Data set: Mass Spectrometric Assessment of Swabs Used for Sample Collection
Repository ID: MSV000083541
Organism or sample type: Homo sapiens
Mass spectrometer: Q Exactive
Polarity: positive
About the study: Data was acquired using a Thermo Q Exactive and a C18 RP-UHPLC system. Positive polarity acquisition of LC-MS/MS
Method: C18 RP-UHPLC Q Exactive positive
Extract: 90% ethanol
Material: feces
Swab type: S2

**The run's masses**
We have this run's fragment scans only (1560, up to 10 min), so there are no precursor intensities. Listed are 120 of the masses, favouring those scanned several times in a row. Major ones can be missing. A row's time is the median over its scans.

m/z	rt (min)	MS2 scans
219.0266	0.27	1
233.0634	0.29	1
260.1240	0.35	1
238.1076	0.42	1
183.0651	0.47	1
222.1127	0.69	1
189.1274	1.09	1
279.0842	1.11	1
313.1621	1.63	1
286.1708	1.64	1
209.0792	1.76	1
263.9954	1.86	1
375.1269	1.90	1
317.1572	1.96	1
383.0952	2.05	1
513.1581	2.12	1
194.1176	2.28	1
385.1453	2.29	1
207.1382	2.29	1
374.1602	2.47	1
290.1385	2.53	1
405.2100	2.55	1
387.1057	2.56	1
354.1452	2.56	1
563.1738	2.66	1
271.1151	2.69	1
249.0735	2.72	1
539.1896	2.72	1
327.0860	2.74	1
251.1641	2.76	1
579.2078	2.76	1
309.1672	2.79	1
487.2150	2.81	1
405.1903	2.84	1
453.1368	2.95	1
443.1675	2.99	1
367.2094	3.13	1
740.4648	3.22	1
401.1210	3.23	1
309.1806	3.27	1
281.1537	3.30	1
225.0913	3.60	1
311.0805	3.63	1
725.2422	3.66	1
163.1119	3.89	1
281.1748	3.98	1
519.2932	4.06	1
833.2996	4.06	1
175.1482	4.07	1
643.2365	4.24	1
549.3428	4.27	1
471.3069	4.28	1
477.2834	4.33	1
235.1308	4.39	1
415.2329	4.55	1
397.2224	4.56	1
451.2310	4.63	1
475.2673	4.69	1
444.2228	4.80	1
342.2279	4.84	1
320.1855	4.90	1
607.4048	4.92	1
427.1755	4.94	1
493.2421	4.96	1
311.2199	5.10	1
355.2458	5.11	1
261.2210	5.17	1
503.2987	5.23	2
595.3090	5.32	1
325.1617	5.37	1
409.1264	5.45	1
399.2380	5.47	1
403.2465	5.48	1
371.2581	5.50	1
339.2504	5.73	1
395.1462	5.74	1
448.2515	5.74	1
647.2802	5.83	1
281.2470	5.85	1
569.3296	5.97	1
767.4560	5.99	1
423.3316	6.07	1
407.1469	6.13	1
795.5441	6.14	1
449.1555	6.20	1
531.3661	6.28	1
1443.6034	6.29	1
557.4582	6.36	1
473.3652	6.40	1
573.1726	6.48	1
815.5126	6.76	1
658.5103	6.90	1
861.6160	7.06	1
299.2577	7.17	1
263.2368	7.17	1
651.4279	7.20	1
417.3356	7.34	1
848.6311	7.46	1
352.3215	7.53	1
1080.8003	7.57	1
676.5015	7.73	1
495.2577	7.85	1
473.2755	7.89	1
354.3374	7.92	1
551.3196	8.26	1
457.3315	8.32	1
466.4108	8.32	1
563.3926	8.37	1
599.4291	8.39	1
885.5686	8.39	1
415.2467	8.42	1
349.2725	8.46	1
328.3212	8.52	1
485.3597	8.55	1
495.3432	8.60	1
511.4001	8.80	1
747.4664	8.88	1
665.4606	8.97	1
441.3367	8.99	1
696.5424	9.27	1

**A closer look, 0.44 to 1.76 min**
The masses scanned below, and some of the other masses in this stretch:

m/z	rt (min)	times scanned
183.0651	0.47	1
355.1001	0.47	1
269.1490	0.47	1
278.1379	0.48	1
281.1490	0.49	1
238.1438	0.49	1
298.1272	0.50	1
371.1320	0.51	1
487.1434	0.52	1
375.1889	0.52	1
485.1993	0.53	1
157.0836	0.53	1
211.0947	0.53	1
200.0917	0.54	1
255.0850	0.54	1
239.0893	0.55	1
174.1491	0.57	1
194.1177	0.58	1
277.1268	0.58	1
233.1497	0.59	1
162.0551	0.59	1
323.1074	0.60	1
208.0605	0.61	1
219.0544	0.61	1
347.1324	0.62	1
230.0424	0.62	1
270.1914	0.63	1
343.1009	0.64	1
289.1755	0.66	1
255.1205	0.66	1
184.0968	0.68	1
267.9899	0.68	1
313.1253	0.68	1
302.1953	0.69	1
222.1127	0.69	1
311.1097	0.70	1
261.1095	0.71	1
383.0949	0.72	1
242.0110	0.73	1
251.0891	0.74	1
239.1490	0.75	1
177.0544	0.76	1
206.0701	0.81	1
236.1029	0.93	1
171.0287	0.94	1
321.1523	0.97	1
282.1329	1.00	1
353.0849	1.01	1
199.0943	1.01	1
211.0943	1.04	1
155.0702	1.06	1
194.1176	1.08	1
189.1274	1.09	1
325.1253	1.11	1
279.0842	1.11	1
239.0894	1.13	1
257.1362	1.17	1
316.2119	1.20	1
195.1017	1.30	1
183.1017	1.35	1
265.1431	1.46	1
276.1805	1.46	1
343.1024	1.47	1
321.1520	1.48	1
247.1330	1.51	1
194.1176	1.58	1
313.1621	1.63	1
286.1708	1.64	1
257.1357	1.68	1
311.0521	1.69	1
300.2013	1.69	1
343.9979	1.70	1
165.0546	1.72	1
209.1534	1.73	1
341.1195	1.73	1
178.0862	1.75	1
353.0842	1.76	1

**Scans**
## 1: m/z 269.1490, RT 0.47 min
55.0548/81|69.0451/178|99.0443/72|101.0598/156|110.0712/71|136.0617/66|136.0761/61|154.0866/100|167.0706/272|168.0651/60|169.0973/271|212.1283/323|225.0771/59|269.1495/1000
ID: Tentative composition C13H21N2O4+. Another ion of the same compound would help confirm this. Confidence 0.68.
Peak formulas, by exact mass:
55.0548 = C4H7+
69.0451 = C3H5N2+
99.0443 = C5H7O2+ (C8H14N2O2 lost)
101.0598 = C5H9O2+ (C8H12N2O2 lost)
136.0761 = C8H10NO+ (C5H11NO3 lost)
154.0866 = C8H12NO2+ (C5H9NO2 lost)
167.0706 = C9H11O3+ (C4H10N2O lost)
168.0651 = C8H10NO3+ (C5H11NO lost)
169.0973 = C8H13N2O2+ (C5H8O2 lost)
212.1283 = C11H18NO3+ (C2H3NO lost)
269.1495 = C13H21N2O4+ (precursor)

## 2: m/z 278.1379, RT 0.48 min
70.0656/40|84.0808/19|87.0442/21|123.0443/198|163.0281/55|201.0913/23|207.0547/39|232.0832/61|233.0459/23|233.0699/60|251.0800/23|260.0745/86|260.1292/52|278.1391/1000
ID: Low-mass fragments fit 123.0443 C7H7O2+, 87.0442 C4H7O2+, 84.0808 C5H10N+, 70.0656 C4H8N+. Possible markers: 70.0656 (proline immonium). Formula: undetermined. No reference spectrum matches.

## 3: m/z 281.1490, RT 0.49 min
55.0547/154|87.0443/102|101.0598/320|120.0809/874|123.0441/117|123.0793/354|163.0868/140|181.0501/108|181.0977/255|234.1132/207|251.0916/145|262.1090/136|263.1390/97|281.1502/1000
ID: Tentative composition C14H21N2O4+. Confidence 0.57.
Peak formulas, by exact mass:
55.0547 = C4H7+
87.0443 = C4H7O2+ (C10H14N2O2 lost)
101.0598 = C5H9O2+ (C9H12N2O2 lost)
120.0809 = C8H10N+ (C6H11NO4 lost)
123.0441 = C7H7O2+ (C7H14N2O2 lost)
163.0868 = C9H11N2O+ (C5H10O3 lost)
181.0501 = C9H9O4+ (C5H12N2 lost)
181.0977 = C9H13N2O2+ (C5H8O2 lost)
234.1132 = C13H16NO3+ (CH5NO lost)
263.1390 = C14H19N2O3+ (H2O lost)
281.1502 = C14H21N2O4+ (precursor)

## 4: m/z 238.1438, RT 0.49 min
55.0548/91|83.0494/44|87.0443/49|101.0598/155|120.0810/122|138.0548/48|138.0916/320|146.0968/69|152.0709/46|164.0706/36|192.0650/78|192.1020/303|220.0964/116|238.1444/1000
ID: C13H20NO3+; most likely C13H19NO3 as [M+H]+. No structure assigned. Confidence 0.79.
Peak formulas, by exact mass:
55.0548 = C4H7+ (C9H13NO3 lost)
83.0494 = C5H7O+ (C8H13NO2 lost)
87.0443 = C4H7O2+ (C9H13NO lost)
101.0598 = C5H9O2+ (C8H11NO lost)
120.0810 = C8H10N+ (C5H10O3 lost)
138.0548 = C7H8NO2+ (C6H12O lost)
138.0916 = C8H12NO+ (C5H8O2 lost)
146.0968 = C10H12N+ (C3H8O3 lost)
152.0709 = C8H10NO2+ (C5H10O lost)
164.0706 = C9H10NO2+ (C4H10O lost)
192.1020 = C11H14NO2+ (C2H6O lost)
238.1444 = C13H20NO3+ (precursor)
Structure candidates for C13H19NO3 [M+H]+, most likely first:
7-Angelylretronecine, CC=C(C)C(=O)OC1CCN2CC=C(CO)C12: 0.28
CC=C(C)C(=O)OCC1=CCC2CCC(O)N12: 0.06
CC=C(C)C(=O)OCC1=CCN2CC(O)CC12: 0.04
none of these: 0.62

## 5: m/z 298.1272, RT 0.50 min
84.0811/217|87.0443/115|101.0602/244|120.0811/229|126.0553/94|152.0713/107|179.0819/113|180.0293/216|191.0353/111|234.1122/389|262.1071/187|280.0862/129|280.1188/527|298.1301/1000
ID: Tentative composition C14H20NO6+. A better scan would help confirm this. Confidence 0.74.
Peak formulas, by exact mass:
84.0811 = C5H10N+
87.0443 = C4H7O2+
101.0602 = C5H9O2+ (C9H11NO4 lost)
120.0811 = C8H10N+ (C6H10O6 lost)
126.0553 = C6H8NO2+ (C8H12O4 lost)
152.0713 = C8H10NO2+ (C6H10O4 lost)
180.0293 = C8H6NO4+ (C6H14O2 lost)
234.1122 = C13H16NO3+ (CH2O2 + H2O lost)
262.1071 = C14H16NO4+ (2 H2O lost)
280.1188 = C14H18NO5+ (H2O lost)
298.1301 = C14H20NO6+ (precursor)
Structure candidates for C14H19NO6 [M+H]+, most likely first:
O=C(O)C(Cc1ccccc1)NCC1(O)OCC(O)C1O: 0.15
O=C(O)C(Cc1ccccc1)NCC(=O)C(O)C(O)CO: 0.12
none of these: 0.73

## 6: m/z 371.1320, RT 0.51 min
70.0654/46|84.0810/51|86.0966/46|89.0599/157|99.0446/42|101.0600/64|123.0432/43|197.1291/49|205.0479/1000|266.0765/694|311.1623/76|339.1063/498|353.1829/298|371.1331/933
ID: Precursor loses CH4O to 339.1063. Low-mass fragments fit 101.0600 C5H9O2+, 89.0599 C4H9O2+, 84.0810 C5H10N+. Possible markers: 89.0599 (polyethylene glycol unit). Formula: undetermined. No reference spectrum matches.

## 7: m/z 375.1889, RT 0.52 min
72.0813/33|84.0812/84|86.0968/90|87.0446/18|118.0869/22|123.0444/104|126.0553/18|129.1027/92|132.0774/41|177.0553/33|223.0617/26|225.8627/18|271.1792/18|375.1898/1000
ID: Tentative composition C15H27N4O7+. A better scan would help confirm this. Confidence 0.59.
Peak formulas, by exact mass:
72.0813 = C4H10N+
84.0812 = C5H10N+
86.0968 = C5H12N+
87.0446 = C4H7O2+
118.0869 = C5H12NO2+
123.0444 = C7H7O2+
126.0553 = C6H8NO2+
129.1027 = C6H13N2O+
132.0774 = C4H10N3O2+
177.0553 = C10H9O3+
375.1898 = C15H27N4O7+ (precursor)

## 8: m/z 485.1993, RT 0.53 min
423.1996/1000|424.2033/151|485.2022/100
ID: Formula candidates: C29H30N2O3P+, score 0.24. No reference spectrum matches.

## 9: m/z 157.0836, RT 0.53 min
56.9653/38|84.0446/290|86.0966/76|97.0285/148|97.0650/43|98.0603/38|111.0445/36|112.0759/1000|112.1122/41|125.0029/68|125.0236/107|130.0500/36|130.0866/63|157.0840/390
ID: Tentative composition C6H14NaO3+. A better scan would help confirm this. Much of the strong signal is not assigned to this ion.

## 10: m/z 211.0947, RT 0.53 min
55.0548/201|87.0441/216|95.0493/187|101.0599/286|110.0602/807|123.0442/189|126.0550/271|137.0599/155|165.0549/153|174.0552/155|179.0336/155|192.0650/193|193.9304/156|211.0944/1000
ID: Low-mass fragments fit 123.0442 C7H7O2+, 101.0599 C5H9O2+, 95.0493 C6H7O+, 87.0441 C4H7O2+, 55.0548 C4H7+. Formula: undetermined. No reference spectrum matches.

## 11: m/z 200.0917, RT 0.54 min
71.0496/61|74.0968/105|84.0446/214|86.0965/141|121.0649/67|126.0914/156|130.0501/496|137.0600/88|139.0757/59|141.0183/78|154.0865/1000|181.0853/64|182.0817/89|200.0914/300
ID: C9H14NO4+; most likely C9H13NO4 as [M+H]+. No structure assigned. Confidence 0.84.
Peak formulas, by exact mass:
71.0496 = C4H7O+ (C5H7NO3 lost)
84.0446 = C4H6NO+ (C5H8O3 lost)
86.0965 = C5H12N+ (C4H2O4 lost)
121.0649 = C8H9O+ (CH5NO3 lost)
126.0914 = C7H12NO+ (C2H2O3 lost)
130.0501 = C5H8NO3+ (C4H6O lost)
137.0600 = C8H9O2+ (CH5NO2 lost)
139.0757 = C8H11O2+ (CH3NO2 lost)
141.0183 = C6H5O4+ (C3H9N lost)
154.0865 = C8H12NO2+ (CH2O2 lost)
182.0817 = C9H12NO3+ (H2O lost)
200.0914 = C9H14NO4+ (precursor)
Structure candidates for C9H13NO4 [M+H]+, most likely first:
1-butanoyl-5-oxopyrrolidine-2-carboxylic acid, CCCC(=O)N1C(=O)CCC1C(=O)O: 0.21
1-(2-methylpropanoyl)-5-oxopyrrolidine-2-carboxylic acid, CC(C)C(=O)N1C(=O)CCC1C(=O)O: 0.05
O=C1CCC(C(=O)OCC=CCO)N1 (in silico): 0.03
CC#CCOC(=O)CCC(N)C(=O)O (in silico): 0.03
none of these: 0.68

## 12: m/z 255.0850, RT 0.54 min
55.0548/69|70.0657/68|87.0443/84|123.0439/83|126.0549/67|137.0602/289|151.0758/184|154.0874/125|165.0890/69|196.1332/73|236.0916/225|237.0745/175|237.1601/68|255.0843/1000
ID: Precursor loses H2O to 237.0745, C5H8O4 to 123.0439. Low-mass fragments fit 87.0443 C4H7O2+, 70.0657 C4H8N+, 55.0548 C4H7+. Possible markers: 70.0657 (proline immonium). Formula: undetermined. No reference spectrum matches.

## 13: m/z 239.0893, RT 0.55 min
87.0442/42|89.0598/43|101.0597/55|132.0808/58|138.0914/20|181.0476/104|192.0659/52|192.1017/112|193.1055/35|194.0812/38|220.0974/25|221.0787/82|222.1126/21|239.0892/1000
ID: Precursor loses H2O to 221.0787. Low-mass fragments fit 132.0808 C9H10N+, 89.0598 C4H9O2+, 87.0442 C4H7O2+. Possible markers: 89.0598 (polyethylene glycol unit). Formula: undetermined. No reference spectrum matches.

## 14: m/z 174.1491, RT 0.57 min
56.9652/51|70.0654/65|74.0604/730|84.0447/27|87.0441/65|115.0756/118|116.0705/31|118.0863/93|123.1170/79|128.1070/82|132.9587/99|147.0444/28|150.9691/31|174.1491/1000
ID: [M+H]+ of C9H19NO2; a weak lead is CC1(C)CC(O)CC(C)(C)N1O or something close to it. Confidence 0.55.
Peak formulas, by exact mass:
70.0654 = C4H8N+ (C5H12O2 lost)
74.0604 = C3H8NO+ (C6H12O lost)
87.0441 = C4H7O2+ (C5H13N lost)
115.0756 = C6H11O2+ (C3H9N lost)
116.0705 = C5H10NO2+ (C4H10 lost)
118.0863 = C5H12NO2+ (C4H8 lost)
128.1070 = C7H14NO+ (C2H6O lost)
174.1491 = C9H20NO2+ (precursor)
Structure candidates for C9H19NO2 [M+H]+, most likely first:
CC1(C)CC(O)CC(C)(C)N1O: 0.34
(1-hydroxy-2,2,5,5-tetramethylpyrrolidin-3-yl)methanol, CC1(C)CC(CO)C(C)(C)N1O: 0.05
CN1C(C)(C)CC(O)CC1(C)O (in silico): 0.04
3,3,7,7-tetramethyloxazepan-5-ol, CC1(C)CC(O)CC(C)(C)ON1: 0.03
none of these: 0.54

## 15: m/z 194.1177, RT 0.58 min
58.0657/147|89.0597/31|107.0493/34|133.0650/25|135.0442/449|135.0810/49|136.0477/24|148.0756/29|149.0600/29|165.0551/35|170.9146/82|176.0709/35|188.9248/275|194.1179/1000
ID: [M]+ of C11H16NO2; a weak lead is (4-carboxyphenyl)methyl-trimethylazanium, C[N+](C)(C)Cc1ccc(C(=O)O)cc1 or something close to it. Confidence 0.51.
Peak formulas, by exact mass:
58.0657 = C3H8N+ (C8H8O2 lost)
107.0493 = C7H7O+ (C4H9NO lost)
133.0650 = C9H9O+ (C2H7NO lost)
135.0442 = C8H7O2+ (C3H9N lost)
135.0810 = C9H11O+ (C2H5NO lost)
148.0756 = C9H10NO+ (C2H6O lost)
149.0600 = C9H9O2+ (C2H7N lost)
194.1179 = C11H16NO2+ (precursor)
Structure candidates for C11H16NO2 [M]+, most likely first:
(4-carboxyphenyl)methyl-trimethylazanium, C[N+](C)(C)Cc1ccc(C(=O)O)cc1: 0.49
(3-carboxyphenyl)methyl-trimethylazanium, C[N+](C)(C)Cc1cccc(C(=O)O)c1: 0.03
none of these: 0.48

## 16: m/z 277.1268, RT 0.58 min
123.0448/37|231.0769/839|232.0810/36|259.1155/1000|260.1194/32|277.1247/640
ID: C10H22NaO7+; most likely C10H22O7 as [M+Na]+. No structure assigned. A better scan would help confirm this. Confidence 0.76.
Peak formulas, by exact mass:
259.1155 = C10H20NaO6+ (H2O lost)
277.1247 = C10H22NaO7+ (precursor)

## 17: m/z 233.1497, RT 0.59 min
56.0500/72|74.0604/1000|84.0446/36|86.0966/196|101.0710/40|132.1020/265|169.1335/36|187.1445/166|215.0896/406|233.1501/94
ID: C10H21N2O4+; most likely C10H20N2O4 as [M+H]+. No structure assigned. Confidence 0.96.
Peak formulas, by exact mass:
56.0500 = C3H6N+ (C7H15NO4 lost)
74.0604 = C3H8NO+ (C7H13NO3 lost)
86.0966 = C5H12N+ (C5H9NO4 lost)
101.0710 = C4H9N2O+ (C6H12O3 lost)
132.1020 = C6H14NO2+ (C4H7NO2 lost)
187.1445 = C9H19N2O2+ (CH2O2 lost)
233.1501 = C10H21N2O4+ (precursor)

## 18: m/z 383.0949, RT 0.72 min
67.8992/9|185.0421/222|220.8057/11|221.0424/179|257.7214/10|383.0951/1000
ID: Composition C15H20NaO10+; not identified further. Confidence 0.95.
Peak formulas, by exact mass:
185.0421 = C6H10NaO5+ (C9H10O5 lost)
221.0424 = C9H10NaO5+ (C6H10O5 lost)
383.0951 = C15H20NaO10+ (precursor)
Structure candidates for C15H20O10 [M+Na]+, most likely first:
Glucosyringic acid, COc1cc(C(=O)O)cc(OC)c1OC1OC(CO)C(O)C(O)C1O: 0.14
Benzoic acid + 1O, 2MeO, O-Hex, COc1cc(C(=O)OC2OC(CO)C(O)C(O)C2O)cc(OC)c1O: 0.09
COc1cc(C(=O)OC2OC(CO)C(O)C(O)C2O)cc(O)c1OC: 0.08
none of these: 0.69

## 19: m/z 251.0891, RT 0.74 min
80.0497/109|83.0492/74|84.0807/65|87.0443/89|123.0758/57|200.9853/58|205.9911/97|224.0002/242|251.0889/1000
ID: Low-mass fragments fit 87.0443 C4H7O2+, 84.0807 C5H10N+, 83.0492 C5H7O+, 80.0497 C5H6N+. Possible markers: 84.0807 (lysine or pipecolate immonium). Formula: undetermined. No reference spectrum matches.

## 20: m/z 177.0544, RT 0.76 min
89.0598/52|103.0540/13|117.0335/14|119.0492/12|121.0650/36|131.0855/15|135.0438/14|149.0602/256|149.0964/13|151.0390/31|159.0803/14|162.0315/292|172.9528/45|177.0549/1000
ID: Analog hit: Coniferyl aldehyde | COc1cc(C=CC=O)ccc1O | [M+H-H2O]+ | delta +15.9949 | +O. Ion formula C10H9O3+. The link is tentative.
Peak formulas, by exact mass:
103.0540 = C8H7+ (C2H2O3 lost)
119.0492 = C8H7O+ (C2H2O2 lost)
121.0650 = C8H9O+ (C2O2 lost)
149.0602 = C9H9O2+ (CO lost)
162.0315 = C9H6O3+•
177.0549 = C10H9O3+ (precursor)

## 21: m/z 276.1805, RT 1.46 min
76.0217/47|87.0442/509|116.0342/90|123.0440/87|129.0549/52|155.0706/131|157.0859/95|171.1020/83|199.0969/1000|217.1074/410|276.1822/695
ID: Composition C13H26NO5+; not identified further. Confidence 0.98.
Peak formulas, by exact mass:
87.0442 = C4H7O2+ (C9H19NO3 lost)
116.0342 = C4H6NO3+ (C9H20O2 lost)
123.0440 = C7H7O2+
129.0549 = C6H9O3+ (C7H17NO2 lost)
157.0859 = C8H13O3+ (C5H13NO2 lost)
171.1020 = C9H15O3+ (C4H11NO2 lost)
199.0969 = C10H15O4+
217.1074 = C10H17O5+ (C3H9N lost)
276.1822 = C13H26NO5+ (precursor)

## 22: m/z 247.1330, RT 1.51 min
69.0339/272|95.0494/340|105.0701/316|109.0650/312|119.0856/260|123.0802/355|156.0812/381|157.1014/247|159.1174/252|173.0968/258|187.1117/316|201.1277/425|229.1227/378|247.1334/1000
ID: Composition C15H19O3+; not identified further. Confidence 1.00.
Peak formulas, by exact mass:
69.0339 = C4H5O+ (C11H14O2 lost)
95.0494 = C6H7O+ (C9H12O2 lost)
105.0701 = C8H9+ (C7H10O3 lost)
109.0650 = C7H9O+ (C8H10O2 lost)
119.0856 = C9H11+ (C6H8O3 lost)
123.0802 = C8H11O+ (C7H8O2 lost)
157.1014 = C12H13+ (C3H6O3 lost)
159.1174 = C12H15+ (C3H4O3 lost)
173.0968 = C12H13O+ (C3H6O2 lost)
187.1117 = C13H15O+ (C2H4O2 lost)
201.1277 = C14H17O+ (CH2O2 lost)
229.1227 = C15H17O2+ (H2O lost)
247.1334 = C15H19O3+ (precursor)

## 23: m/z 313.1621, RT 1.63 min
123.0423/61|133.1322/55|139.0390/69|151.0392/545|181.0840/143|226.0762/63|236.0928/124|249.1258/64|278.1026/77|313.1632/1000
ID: Tentative composition C14H26NaO6+. Confidence 0.69.
Peak formulas, by exact mass:
123.0423 = C5H8NaO2+ (C9H18O4 lost)
139.0390 = C7H7O3+
151.0392 = C8H7O3+
181.0840 = C8H14NaO3+ (C6H12O3 lost)
313.1632 = C14H26NaO6+ (precursor)
Structure candidates for C14H26O6 [M+Na]+, most likely first:
6-[2-(2-butoxyethoxy)ethoxy]-6-oxohexanoic acid, CCCCOCCOCCOC(=O)CCCCC(=O)O: 0.12
6-(2-butoxy-2-ethoxyethoxy)-6-oxohexanoic acid, CCCCOC(COC(=O)CCCCC(=O)O)OCC: 0.04
none of these: 0.84

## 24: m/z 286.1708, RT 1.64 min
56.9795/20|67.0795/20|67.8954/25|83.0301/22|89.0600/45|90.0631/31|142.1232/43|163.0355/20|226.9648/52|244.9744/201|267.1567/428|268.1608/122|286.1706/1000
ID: Formula: undetermined. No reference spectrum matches.

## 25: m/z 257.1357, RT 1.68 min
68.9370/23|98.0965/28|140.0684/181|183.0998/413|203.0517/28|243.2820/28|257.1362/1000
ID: C11H22NaO5+; most likely C11H22O5 as [M+Na]+. No structure assigned. A better scan would help confirm this. Confidence 0.91.
Peak formulas, by exact mass:
183.0998 = C8H16NaO3+ (C3H6O2 lost)
257.1362 = C11H22NaO5+ (precursor)

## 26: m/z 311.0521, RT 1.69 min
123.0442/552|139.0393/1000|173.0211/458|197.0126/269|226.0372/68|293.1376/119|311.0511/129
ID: C15H12NaO6+; most likely C15H12O6 as [M+Na]+. No structure assigned. Another ion of the same compound would help confirm this. Confidence 0.85.
Peak formulas, by exact mass:
123.0442 = C7H7O2+ (C8H5NaO4 lost)
139.0393 = C7H7O3+ (C8H5NaO3 lost)
173.0211 = C8H6NaO3+ (C7H6O3 lost)
311.0511 = C15H12NaO6+ (precursor)

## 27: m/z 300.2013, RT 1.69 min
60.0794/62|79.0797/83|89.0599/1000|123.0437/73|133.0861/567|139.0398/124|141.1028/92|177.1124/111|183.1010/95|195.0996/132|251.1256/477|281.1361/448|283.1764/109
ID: [M+NH4]+ of C12H26O7, probably Hexaethylene glycol, OCCOCCOCCOCCOCCOCCO. Confidence 0.78. Likely class: Organooxygen compounds.
Peak formulas, by exact mass:
89.0599 = C4H9O2+
123.0437 = C7H7O2+
133.0861 = C6H13O3+
139.0398 = C7H7O3+
183.1010 = C10H15O3+
283.1764 = C12H27O7+ (NH3 lost)
Structure candidates for C12H26O7 [M+NH4]+, most likely first:
Hexaethylene glycol, OCCOCCOCCOCCOCCOCCO: 0.78
none of these: 0.22

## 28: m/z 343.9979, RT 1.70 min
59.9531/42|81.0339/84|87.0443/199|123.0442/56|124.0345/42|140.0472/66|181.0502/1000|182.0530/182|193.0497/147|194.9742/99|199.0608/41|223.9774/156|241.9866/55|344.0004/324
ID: Low-mass fragments fit 123.0442 C7H7O2+, 87.0443 C4H7O2+, 81.0339 C5H5O+. Formula: undetermined. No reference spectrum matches.

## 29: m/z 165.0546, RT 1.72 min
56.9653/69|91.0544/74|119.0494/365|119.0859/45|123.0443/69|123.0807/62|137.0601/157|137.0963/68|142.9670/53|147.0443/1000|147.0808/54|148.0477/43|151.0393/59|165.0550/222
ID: Composition C9H9O3+; not identified further. Confidence 1.00. Likely class: Cinnamic acids and derivatives.
Peak formulas, by exact mass:
91.0544 = C7H7+ (C2H2O3 lost)
119.0494 = C8H7O+ (CH2O2 lost)
123.0443 = C7H7O2+ (C2H2O lost)
137.0601 = C8H9O2+ (CO lost)
147.0443 = C9H7O2+ (H2O lost)
151.0393 = C8H7O3+ (CH2 lost)
165.0550 = C9H9O3+ (precursor)

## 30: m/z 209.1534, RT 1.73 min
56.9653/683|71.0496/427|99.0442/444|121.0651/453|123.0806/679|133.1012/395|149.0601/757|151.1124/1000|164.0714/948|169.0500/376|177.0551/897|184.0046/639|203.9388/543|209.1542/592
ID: Composition C13H21O2+; not identified further. A better scan would help confirm this.

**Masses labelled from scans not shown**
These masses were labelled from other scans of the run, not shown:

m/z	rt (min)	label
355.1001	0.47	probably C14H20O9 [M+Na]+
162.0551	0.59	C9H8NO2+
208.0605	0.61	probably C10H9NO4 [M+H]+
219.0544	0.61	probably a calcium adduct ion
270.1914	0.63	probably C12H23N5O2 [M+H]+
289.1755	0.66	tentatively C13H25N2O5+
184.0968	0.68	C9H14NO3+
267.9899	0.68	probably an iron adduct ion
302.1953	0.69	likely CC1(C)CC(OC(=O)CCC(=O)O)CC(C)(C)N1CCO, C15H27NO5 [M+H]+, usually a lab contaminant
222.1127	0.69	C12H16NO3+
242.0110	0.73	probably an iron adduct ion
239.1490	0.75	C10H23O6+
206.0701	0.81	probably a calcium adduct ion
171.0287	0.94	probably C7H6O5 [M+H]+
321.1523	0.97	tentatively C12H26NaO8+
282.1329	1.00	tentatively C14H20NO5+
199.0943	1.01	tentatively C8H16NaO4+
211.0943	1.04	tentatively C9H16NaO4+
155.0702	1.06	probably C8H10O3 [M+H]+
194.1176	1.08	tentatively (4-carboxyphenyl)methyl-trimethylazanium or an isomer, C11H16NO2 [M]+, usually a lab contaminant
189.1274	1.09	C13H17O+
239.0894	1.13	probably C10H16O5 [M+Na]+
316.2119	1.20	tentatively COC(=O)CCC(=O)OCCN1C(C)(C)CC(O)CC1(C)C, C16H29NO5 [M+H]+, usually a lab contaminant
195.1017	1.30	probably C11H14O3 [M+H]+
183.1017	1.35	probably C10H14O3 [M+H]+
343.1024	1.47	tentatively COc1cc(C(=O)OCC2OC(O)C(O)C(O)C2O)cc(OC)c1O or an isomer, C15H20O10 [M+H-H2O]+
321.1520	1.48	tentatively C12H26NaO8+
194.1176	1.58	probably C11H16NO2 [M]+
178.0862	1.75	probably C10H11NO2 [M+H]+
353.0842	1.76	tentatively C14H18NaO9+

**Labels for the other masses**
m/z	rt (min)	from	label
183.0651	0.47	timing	probably [M+H-NH3]+ of the molecule that gives 200.0917 (C9H13NO4)
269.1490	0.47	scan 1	tentatively C13H21N2O4+
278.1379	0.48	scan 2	not assigned
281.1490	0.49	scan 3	tentatively C14H21N2O4+
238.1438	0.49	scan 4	probably C13H19NO3 [M+H]+
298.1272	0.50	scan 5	tentatively C14H20NO6+
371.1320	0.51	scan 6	not assigned
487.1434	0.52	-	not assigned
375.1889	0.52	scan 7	tentatively C15H27N4O7+
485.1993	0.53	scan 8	not assigned
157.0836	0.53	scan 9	tentatively C6H14NaO3+ (the spectrum may be mixed)
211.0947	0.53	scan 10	not assigned
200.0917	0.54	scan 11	probably C9H13NO4 [M+H]+
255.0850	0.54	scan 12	not assigned
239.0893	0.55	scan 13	not assigned
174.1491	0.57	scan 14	tentatively CC1(C)CC(O)CC(C)(C)N1O or an isomer, C9H19NO2 [M+H]+
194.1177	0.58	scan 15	tentatively (4-carboxyphenyl)methyl-trimethylazanium or an isomer, C11H16NO2 [M]+, usually a lab contaminant
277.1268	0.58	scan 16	probably C10H22O7 [M+Na]+
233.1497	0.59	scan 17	probably C10H20N2O4 [M+H]+
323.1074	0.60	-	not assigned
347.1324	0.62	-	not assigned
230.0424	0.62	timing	probably [M+Na]+ of the molecule that gives 208.0605 (C10H9NO4)
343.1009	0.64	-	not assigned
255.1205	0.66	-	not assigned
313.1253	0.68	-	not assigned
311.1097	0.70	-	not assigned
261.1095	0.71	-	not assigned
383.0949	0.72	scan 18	C15H20NaO10+
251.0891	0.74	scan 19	not assigned
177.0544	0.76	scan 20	C10H9O3+
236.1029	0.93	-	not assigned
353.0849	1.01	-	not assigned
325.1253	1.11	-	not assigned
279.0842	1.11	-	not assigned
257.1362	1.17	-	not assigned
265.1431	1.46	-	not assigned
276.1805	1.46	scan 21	C13H26NO5+
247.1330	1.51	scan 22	C15H19O3+
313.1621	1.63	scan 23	tentatively C14H26NaO6+
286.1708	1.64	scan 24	not assigned
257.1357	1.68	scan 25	probably C11H22O5 [M+Na]+
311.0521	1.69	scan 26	probably C15H12O6 [M+Na]+
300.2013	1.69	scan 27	likely Hexaethylene glycol, C12H26O7 [M+NH4]+, usually a lab contaminant
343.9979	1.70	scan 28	not assigned
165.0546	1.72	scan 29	C9H9O3+
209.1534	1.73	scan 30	probably C13H21O2+
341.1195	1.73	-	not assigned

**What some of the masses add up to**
- At 0.54 min, 2 masses probably come from one molecule, C9H13NO4: 200.0917 [M+H]+ and 183.0651 [M+H-NH3]+.
- At 0.61 min, 2 masses probably come from one molecule, C10H9NO4: 208.0605 [M+H]+ and 230.0424 [M+Na]+.